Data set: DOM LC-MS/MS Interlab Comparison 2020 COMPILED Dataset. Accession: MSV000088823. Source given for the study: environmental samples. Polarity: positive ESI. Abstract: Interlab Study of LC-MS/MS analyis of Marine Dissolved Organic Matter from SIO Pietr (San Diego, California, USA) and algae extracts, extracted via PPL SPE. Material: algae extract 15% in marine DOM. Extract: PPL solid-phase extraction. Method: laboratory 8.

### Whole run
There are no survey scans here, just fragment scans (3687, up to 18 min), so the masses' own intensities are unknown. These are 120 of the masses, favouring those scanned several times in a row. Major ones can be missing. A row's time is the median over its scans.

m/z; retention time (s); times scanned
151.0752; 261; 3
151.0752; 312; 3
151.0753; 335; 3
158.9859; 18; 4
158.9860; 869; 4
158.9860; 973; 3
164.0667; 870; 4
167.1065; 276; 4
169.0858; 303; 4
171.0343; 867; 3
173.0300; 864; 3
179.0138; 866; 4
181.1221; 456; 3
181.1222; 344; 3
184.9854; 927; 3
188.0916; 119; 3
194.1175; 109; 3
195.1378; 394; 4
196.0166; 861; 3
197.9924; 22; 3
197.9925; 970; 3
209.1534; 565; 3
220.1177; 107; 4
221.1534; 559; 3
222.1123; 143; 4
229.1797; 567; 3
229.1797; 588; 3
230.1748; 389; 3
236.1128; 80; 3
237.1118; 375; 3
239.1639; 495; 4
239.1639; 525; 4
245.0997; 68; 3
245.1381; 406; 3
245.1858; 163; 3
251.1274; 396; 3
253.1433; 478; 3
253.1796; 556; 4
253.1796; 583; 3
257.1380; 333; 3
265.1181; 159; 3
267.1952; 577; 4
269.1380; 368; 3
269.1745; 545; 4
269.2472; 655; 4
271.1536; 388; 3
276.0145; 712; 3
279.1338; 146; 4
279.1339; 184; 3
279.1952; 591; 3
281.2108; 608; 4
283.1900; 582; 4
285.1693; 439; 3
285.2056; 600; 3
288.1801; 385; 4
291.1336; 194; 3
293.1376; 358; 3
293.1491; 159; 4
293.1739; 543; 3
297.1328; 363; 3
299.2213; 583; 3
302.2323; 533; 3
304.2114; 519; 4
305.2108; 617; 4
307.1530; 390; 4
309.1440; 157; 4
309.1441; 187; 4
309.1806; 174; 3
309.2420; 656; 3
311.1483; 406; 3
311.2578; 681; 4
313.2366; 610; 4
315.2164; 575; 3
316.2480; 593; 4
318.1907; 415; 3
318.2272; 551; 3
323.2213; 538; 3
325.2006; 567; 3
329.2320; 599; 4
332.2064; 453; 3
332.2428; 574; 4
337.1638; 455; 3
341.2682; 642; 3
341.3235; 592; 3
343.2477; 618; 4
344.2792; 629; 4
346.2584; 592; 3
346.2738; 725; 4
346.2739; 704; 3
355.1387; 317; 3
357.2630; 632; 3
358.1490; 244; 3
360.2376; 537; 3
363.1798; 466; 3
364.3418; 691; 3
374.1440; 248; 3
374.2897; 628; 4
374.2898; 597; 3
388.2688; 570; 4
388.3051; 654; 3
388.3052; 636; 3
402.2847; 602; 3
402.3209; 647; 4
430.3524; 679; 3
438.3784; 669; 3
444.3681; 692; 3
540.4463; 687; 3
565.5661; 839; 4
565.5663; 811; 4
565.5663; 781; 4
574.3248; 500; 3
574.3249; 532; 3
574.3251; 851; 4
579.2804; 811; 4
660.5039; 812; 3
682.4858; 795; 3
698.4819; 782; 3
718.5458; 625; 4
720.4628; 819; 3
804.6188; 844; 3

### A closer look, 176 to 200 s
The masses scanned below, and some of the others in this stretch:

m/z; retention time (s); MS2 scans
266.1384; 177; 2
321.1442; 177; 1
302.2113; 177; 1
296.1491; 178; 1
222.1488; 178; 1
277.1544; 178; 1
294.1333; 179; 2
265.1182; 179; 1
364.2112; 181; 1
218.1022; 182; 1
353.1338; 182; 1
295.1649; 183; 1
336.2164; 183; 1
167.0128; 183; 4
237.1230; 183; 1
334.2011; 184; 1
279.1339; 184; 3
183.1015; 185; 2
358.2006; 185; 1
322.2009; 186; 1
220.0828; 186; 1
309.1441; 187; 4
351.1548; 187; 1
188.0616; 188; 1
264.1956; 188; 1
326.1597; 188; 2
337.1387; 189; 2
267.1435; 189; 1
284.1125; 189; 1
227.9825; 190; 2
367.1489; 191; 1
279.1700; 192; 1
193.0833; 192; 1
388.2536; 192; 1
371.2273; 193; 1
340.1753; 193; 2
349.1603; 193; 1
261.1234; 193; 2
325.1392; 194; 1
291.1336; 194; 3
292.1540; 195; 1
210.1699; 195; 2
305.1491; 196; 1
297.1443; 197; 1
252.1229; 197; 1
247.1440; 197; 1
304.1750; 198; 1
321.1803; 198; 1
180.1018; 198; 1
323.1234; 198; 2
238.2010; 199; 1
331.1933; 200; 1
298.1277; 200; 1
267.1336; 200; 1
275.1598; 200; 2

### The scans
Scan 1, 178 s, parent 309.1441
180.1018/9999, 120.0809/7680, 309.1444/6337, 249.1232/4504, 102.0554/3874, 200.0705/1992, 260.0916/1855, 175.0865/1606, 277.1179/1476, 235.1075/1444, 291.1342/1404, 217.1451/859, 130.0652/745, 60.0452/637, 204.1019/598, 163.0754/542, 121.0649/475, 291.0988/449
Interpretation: Composition C15H21N2O5+; not identified further. Class: Carboxylic acids and derivatives.
Assigned peaks:
- 60.0452: C2H6NO+
- 102.0554: C4H8NO2+
- 120.0809: C8H10N+
- 121.0649: C8H9O+
- 130.0652: C9H8N+
- 163.0754: C10H11O2+
- 175.0865: C10H11N2O+
- 180.1018: C10H14NO2+
- 200.0705: C12H10NO2+
- 204.1019: C12H14NO2+
- 235.1075: C12H15N2O3+
- 249.1232: C13H17N2O3+
- 260.0916: C14H14NO4+
- 277.1179: C14H17N2O4+
- 291.1342: C15H19N2O4+
- 309.1444: precursor

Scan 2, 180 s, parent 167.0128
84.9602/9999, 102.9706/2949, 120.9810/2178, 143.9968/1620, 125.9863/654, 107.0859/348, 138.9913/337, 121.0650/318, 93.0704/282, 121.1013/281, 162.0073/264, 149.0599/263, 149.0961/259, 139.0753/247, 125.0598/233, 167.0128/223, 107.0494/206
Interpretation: Reads as inorganic or metal-containing ion.

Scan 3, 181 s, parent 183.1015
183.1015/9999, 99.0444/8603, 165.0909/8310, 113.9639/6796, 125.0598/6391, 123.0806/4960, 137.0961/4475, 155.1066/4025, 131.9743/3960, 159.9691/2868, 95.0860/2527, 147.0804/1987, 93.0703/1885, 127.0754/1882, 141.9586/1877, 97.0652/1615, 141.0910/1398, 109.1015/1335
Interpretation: C10H15O3+; most likely C10H14O3 as [M+H]+. No structure assigned.
Assigned peaks:
- 93.0703: C7H9+
- 95.0860: C7H11+
- 97.0652: C6H9O+
- 99.0444: C5H7O2+
- 109.1015: C8H13+
- 123.0806: C8H11O+
- 125.0598: C7H9O2+
- 127.0754: C7H11O2+
- 137.0961: C9H13O+
- 141.0910: C8H13O2+
- 147.0804: C10H11O+
- 155.1066: C9H15O2+
- 165.0909: C10H13O2+
- 183.1015: precursor

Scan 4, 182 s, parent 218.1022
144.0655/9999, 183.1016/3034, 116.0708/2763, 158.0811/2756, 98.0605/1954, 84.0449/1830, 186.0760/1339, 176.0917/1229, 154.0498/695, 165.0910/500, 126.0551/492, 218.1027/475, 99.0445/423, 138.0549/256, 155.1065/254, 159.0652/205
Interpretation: [M+H]+ of C9H15NO5; a weak lead is 2-(butanoylamino)pentanedioic acid, CCCC(=O)NC(CCC(=O)O)C(=O)O or something close to it.
Assigned peaks:
- 84.0449: C4H6NO+
- 98.0605: C5H8NO+
- 99.0445: C5H7O2+
- 116.0708: C5H10NO2+
- 126.0551: C6H8NO2+
- 144.0655: C6H10NO3+
- 154.0498: C7H8NO3+
- 158.0811: C7H12NO3+
- 176.0917: C7H14NO4+
- 186.0760: C8H12NO4+
- 218.1027: precursor

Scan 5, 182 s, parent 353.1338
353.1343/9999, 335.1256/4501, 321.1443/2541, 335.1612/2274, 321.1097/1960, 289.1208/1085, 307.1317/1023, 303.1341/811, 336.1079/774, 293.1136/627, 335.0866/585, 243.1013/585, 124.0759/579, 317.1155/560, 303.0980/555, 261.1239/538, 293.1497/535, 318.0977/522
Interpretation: Ion formula probably C16H21N2O7+.

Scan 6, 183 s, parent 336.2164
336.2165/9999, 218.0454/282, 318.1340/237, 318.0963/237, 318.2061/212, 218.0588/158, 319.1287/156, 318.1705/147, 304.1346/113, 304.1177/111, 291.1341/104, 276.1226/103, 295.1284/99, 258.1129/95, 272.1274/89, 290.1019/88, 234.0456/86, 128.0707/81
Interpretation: Ion formula probably C19H30NO4+.

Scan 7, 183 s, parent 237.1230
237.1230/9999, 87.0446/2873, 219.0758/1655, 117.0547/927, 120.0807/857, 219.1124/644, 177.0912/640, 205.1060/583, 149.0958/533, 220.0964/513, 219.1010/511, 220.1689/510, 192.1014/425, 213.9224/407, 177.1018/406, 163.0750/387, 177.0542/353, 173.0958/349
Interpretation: C12H17N2O3+; most likely C12H16N2O3 as [M+H]+. No structure assigned.
Assigned peaks:
- 87.0446: C4H7O2+
- 117.0547: C5H9O3+
- 120.0807: C8H10N+
- 149.0958: C10H13O+
- 163.0750: C10H11O2+
- 177.0542: C10H9O3+
- 177.0912: C11H13O2+
- 177.1018: C10H13N2O+
- 192.1014: C11H14NO2+
- 219.1124: C12H15N2O2+
- 220.0964: C12H14NO3+
- 237.1230: precursor

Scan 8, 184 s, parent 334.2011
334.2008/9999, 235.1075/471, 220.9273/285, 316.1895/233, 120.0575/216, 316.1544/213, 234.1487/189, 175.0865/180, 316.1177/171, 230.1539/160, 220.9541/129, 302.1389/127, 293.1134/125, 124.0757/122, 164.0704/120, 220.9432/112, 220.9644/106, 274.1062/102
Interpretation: Composition C19H28NO4+; not identified further. A better scan would help confirm this.

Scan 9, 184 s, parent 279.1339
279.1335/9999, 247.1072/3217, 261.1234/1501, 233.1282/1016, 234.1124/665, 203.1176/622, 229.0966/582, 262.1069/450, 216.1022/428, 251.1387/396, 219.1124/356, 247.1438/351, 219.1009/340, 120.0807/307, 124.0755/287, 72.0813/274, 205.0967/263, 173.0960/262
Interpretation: Ion formula probably C14H19N2O4+.
Assigned peaks:
- 72.0813: C4H10N+
- 120.0807: C8H10N+
- 124.0755: C7H10NO+
- 173.0960: C12H13O+
- 203.1176: C12H15N2O+
- 205.0967: C11H13N2O2+
- 216.1022: C13H14NO2+
- 219.1124: C12H15N2O2+
- 229.0966: C13H13N2O2+
- 233.1282: C13H17N2O2+
- 234.1124: C13H16NO3+
- 247.1072: C13H15N2O3+
- 251.1387: C13H19N2O3+
- 261.1234: C14H17N2O3+
- 262.1069: C14H16NO4+
- 279.1335: precursor

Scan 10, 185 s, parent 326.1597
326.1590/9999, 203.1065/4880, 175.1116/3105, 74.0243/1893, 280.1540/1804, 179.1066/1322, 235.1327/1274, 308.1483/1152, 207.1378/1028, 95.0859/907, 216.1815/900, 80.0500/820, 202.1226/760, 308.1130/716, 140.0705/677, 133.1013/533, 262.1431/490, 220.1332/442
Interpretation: C16H24NO6+; most likely C16H23NO6 as [M+H]+. No structure assigned. Class: Carboxylic acids and derivatives.
Assigned peaks:
- 74.0243: C2H4NO2+
- 80.0500: C5H6N+
- 95.0859: C7H11+
- 133.1013: C10H13+
- 140.0705: C7H10NO2+
- 175.1116: C12H15O+
- 179.1066: C11H15O2+
- 202.1226: C13H16NO+
- 203.1065: C13H15O2+
- 207.1378: C13H19O2+
- 220.1332: C13H18NO2+
- 235.1327: C14H19O3+
- 280.1540: C15H22NO4+
- 326.1590: precursor

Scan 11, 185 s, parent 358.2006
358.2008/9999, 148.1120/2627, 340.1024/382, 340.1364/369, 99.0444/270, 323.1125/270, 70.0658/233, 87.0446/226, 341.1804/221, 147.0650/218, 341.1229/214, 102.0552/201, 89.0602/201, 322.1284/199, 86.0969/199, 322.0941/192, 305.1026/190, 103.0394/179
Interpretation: Ranked ion formulas (unconfirmed): C21H28NO4+ 0.91. Top candidate: [M+H]+ of C21H27NO4. If C21H28NO4+: fragment formulas: 148.1120 C10H14N+, 147.0650 C6H11O4+, 103.0394 C4H7O3+, 102.0552 C4H8NO2+, 99.0444 C5H7O2+, 87.0446 C4H7O2+, 86.0969 C5H12N+, 70.0658 C4H8N+.

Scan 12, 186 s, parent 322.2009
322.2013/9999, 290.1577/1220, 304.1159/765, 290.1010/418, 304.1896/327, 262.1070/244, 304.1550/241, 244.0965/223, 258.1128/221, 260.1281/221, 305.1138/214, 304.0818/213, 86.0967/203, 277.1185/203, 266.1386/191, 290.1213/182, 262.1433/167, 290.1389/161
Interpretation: Ion formula probably C18H28NO4+.

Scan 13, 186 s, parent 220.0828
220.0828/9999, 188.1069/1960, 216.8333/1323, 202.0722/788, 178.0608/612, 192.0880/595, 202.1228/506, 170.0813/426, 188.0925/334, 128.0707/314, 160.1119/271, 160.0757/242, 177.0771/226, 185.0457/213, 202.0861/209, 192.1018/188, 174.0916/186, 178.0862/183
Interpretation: Ion formula probably C9H10N5O2+. This spectrum alone may not be enough to confirm it.

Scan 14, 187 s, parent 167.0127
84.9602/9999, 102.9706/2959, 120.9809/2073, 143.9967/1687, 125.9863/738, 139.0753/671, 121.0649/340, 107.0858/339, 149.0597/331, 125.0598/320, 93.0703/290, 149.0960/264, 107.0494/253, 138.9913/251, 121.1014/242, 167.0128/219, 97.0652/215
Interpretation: Reads as inorganic or metal-containing ion.

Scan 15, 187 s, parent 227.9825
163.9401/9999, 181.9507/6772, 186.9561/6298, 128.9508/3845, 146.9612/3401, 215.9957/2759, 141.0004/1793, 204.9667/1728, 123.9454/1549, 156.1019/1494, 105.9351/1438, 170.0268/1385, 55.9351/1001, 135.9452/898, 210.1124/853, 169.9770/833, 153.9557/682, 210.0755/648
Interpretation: Reads as inorganic or metal-containing ion.

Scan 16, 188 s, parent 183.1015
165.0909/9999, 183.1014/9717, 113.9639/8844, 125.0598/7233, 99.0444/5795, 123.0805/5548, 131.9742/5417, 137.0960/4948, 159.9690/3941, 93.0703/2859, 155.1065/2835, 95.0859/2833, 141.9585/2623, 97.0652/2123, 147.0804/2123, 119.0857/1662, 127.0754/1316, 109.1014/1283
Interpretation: C10H15O3+; most likely C10H14O3 as [M+H]+. No structure assigned.
Assigned peaks:
- 93.0703: C7H9+
- 95.0859: C7H11+
- 97.0652: C6H9O+
- 99.0444: C5H7O2+
- 109.1014: C8H13+
- 119.0857: C9H11+
- 123.0805: C8H11O+
- 125.0598: C7H9O2+
- 127.0754: C7H11O2+
- 137.0960: C9H13O+
- 147.0804: C10H11O+
- 155.1065: C9H15O2+
- 165.0909: C10H13O2+
- 183.1014: precursor

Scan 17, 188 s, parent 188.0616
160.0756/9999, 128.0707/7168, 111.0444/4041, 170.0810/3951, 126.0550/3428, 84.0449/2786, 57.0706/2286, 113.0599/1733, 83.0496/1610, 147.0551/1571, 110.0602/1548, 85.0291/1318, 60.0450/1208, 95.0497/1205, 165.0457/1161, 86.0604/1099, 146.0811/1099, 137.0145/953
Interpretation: Fragments with one fitting formula: 128.0707 C6H10NO2+, 126.0550 C6H8NO2+, 113.0599 C6H9O2+, 111.0444 C6H7O2+, 110.0602 C6H8NO+.

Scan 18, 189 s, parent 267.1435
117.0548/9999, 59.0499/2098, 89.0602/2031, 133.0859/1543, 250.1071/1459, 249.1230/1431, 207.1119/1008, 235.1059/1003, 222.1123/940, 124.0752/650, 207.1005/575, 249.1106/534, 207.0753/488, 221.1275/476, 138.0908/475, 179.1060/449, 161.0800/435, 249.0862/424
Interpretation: C11H23O7+; most likely C11H22O7 as [M+H]+. No structure assigned. Class: Carboxylic acids and derivatives. A better scan would help confirm this.
Chance of each structure for C11H22O7 [M+H]+:
- COC(=O)COCCOCCOCCOCCO (23%)
- something else (77%)
Assigned peaks:
- 59.0499: C3H7O+
- 89.0602: C4H9O2+
- 117.0548: C5H9O3+
- 133.0859: C6H13O3+

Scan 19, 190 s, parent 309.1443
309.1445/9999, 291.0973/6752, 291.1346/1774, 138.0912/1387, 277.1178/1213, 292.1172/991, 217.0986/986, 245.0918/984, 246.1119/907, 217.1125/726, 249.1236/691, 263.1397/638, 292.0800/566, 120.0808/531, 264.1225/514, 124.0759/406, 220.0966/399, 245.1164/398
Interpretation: C15H21N2O5+; most likely C15H20N2O5 as [M+H]+. No structure assigned.

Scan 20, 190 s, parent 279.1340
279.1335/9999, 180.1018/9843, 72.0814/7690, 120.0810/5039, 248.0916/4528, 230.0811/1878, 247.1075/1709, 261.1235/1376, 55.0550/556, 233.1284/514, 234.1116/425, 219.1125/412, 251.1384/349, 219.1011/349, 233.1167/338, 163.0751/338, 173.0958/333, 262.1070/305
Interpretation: C14H19N2O4+; most likely C14H18N2O4 as [M+H]+. No structure assigned. Class: Carboxylic acids and derivatives.
Assigned peaks:
- 55.0550: C4H7+
- 72.0814: C4H10N+
- 120.0810: C8H10N+
- 180.1018: C10H14NO2+
- 219.1125: C12H15N2O2+
- 230.0811: C13H12NO3+
- 233.1284: C13H17N2O2+
- 247.1075: C13H15N2O3+
- 248.0916: C13H14NO4+
- 261.1235: C14H17N2O3+
- 279.1335: precursor

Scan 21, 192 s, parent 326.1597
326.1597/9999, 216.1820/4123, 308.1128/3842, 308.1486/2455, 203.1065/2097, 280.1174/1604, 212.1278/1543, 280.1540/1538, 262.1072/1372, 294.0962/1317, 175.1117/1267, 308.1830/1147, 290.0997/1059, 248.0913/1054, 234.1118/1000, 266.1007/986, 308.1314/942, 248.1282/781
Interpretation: Ion formula probably C16H24NO6+. A better scan would help confirm this.

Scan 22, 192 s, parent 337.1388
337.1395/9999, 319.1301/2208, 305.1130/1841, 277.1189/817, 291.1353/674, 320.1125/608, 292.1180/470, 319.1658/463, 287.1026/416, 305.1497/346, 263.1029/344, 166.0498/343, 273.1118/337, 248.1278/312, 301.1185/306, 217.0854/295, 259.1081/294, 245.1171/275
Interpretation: Ion formula probably C16H21N2O6+.
Assigned peaks:
- 166.0498: C8H8NO3+
- 217.0854: C13H13O3+
- 245.1171: C15H17O3+
- 248.1278: C14H18NO3+
- 259.1081: C14H15N2O3+
- 263.1029: C13H15N2O4+
- 277.1189: C14H17N2O4+
- 287.1026: C15H15N2O4+
- 291.1353: C15H19N2O4+
- 292.1180: C15H18NO5+
- 301.1185: C16H17N2O4+
- 305.1130: C15H17N2O5+
- 319.1301: C16H19N2O5+
- 320.1125: C16H18NO6+
- 337.1395: precursor

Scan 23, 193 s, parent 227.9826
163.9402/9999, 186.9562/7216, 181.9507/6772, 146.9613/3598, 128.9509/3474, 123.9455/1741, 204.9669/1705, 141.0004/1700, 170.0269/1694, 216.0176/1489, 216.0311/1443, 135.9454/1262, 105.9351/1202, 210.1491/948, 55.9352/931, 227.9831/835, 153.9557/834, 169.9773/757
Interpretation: Reads as inorganic or metal-containing ion.

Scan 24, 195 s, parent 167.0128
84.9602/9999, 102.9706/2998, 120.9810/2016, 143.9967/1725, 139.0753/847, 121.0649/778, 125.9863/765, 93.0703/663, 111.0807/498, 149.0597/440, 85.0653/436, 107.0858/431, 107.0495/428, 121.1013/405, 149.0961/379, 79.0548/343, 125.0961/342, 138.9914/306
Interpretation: Reads as inorganic or metal-containing ion.

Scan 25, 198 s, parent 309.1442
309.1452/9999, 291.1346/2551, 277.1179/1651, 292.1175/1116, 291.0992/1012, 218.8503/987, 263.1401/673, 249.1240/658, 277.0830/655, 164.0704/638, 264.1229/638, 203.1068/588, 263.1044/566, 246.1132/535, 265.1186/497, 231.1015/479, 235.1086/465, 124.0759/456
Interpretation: Composition C15H21N2O5+; not identified further.
Assigned peaks:
- 124.0759: C7H10NO+
- 164.0704: C9H10NO2+
- 203.1068: C13H15O2+
- 231.1015: C14H15O3+
- 235.1086: C12H15N2O3+
- 246.1132: C14H16NO3+
- 249.1240: C13H17N2O3+
- 263.1401: C14H19N2O3+
- 264.1229: C14H18NO4+
- 265.1186: C13H17N2O4+
- 277.1179: C14H17N2O4+
- 291.1346: C15H19N2O4+
- 292.1175: C15H18NO5+
- 309.1452: precursor

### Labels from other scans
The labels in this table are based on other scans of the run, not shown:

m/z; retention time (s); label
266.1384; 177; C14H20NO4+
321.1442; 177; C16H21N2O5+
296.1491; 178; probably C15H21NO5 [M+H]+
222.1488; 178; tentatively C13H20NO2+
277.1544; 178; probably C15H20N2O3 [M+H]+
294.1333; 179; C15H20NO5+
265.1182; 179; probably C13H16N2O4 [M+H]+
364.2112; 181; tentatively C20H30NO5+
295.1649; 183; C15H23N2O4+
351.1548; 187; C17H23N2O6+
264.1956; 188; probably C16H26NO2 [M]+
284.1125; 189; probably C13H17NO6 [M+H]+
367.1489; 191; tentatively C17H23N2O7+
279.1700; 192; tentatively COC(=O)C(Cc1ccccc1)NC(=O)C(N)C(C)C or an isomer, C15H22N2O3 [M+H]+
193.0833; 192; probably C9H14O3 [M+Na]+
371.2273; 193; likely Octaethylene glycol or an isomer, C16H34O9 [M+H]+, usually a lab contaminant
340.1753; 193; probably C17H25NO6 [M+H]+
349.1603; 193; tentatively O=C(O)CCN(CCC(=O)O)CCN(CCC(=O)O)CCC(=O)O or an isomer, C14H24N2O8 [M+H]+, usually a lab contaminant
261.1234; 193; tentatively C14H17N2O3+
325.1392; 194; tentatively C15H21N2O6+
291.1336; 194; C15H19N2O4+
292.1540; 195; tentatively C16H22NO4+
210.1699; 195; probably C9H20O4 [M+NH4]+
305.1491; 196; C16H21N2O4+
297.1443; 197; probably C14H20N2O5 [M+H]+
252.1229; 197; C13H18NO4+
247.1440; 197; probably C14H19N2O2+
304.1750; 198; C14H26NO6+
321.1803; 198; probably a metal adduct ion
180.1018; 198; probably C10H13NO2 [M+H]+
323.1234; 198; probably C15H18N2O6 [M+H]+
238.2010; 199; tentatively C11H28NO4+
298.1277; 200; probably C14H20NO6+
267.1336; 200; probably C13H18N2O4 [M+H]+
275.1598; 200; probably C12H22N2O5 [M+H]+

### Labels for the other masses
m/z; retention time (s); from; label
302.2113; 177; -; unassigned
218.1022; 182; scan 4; tentatively 2-(butanoylamino)pentanedioic acid or an isomer, C9H15NO5 [M+H]+
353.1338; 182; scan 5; tentatively C16H21N2O7+
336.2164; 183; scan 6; tentatively C19H30NO4+
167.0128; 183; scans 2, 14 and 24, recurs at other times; probably an inorganic or metal-containing ion (perhaps background, or a peak's tail)
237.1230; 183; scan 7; probably C12H16N2O3 [M+H]+
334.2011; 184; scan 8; probably C19H28NO4+
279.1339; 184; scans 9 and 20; probably C14H18N2O4 [M+H]+
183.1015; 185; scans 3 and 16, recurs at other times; probably C10H14O3 [M+H]+ (perhaps background, or a peak's tail)
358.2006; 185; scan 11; unassigned
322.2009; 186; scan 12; tentatively C18H28NO4+
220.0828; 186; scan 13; tentatively C9H10N5O2+
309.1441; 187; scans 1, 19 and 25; probably C15H20N2O5 [M+H]+
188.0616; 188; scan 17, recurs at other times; unassigned (perhaps background, or a peak's tail)
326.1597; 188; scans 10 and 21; probably C16H23NO6 [M+H]+
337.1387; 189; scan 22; tentatively C16H21N2O6+
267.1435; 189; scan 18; probably C11H22O7 [M+H]+
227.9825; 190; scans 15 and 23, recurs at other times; probably an inorganic or metal-containing ion (perhaps background, or a peak's tail)
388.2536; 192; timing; probably [M+NH4]+ of the molecule that gives 371.2273 (likely Octaethylene glycol or an isomer), usually a lab contaminant
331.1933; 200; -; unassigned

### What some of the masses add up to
- At 193 s, 2 masses probably come from one molecule, likely Octaethylene glycol or an isomer (C16H34O9), usually a lab contaminant: 371.2273 [M+H]+ and 388.2536 [M+NH4]+.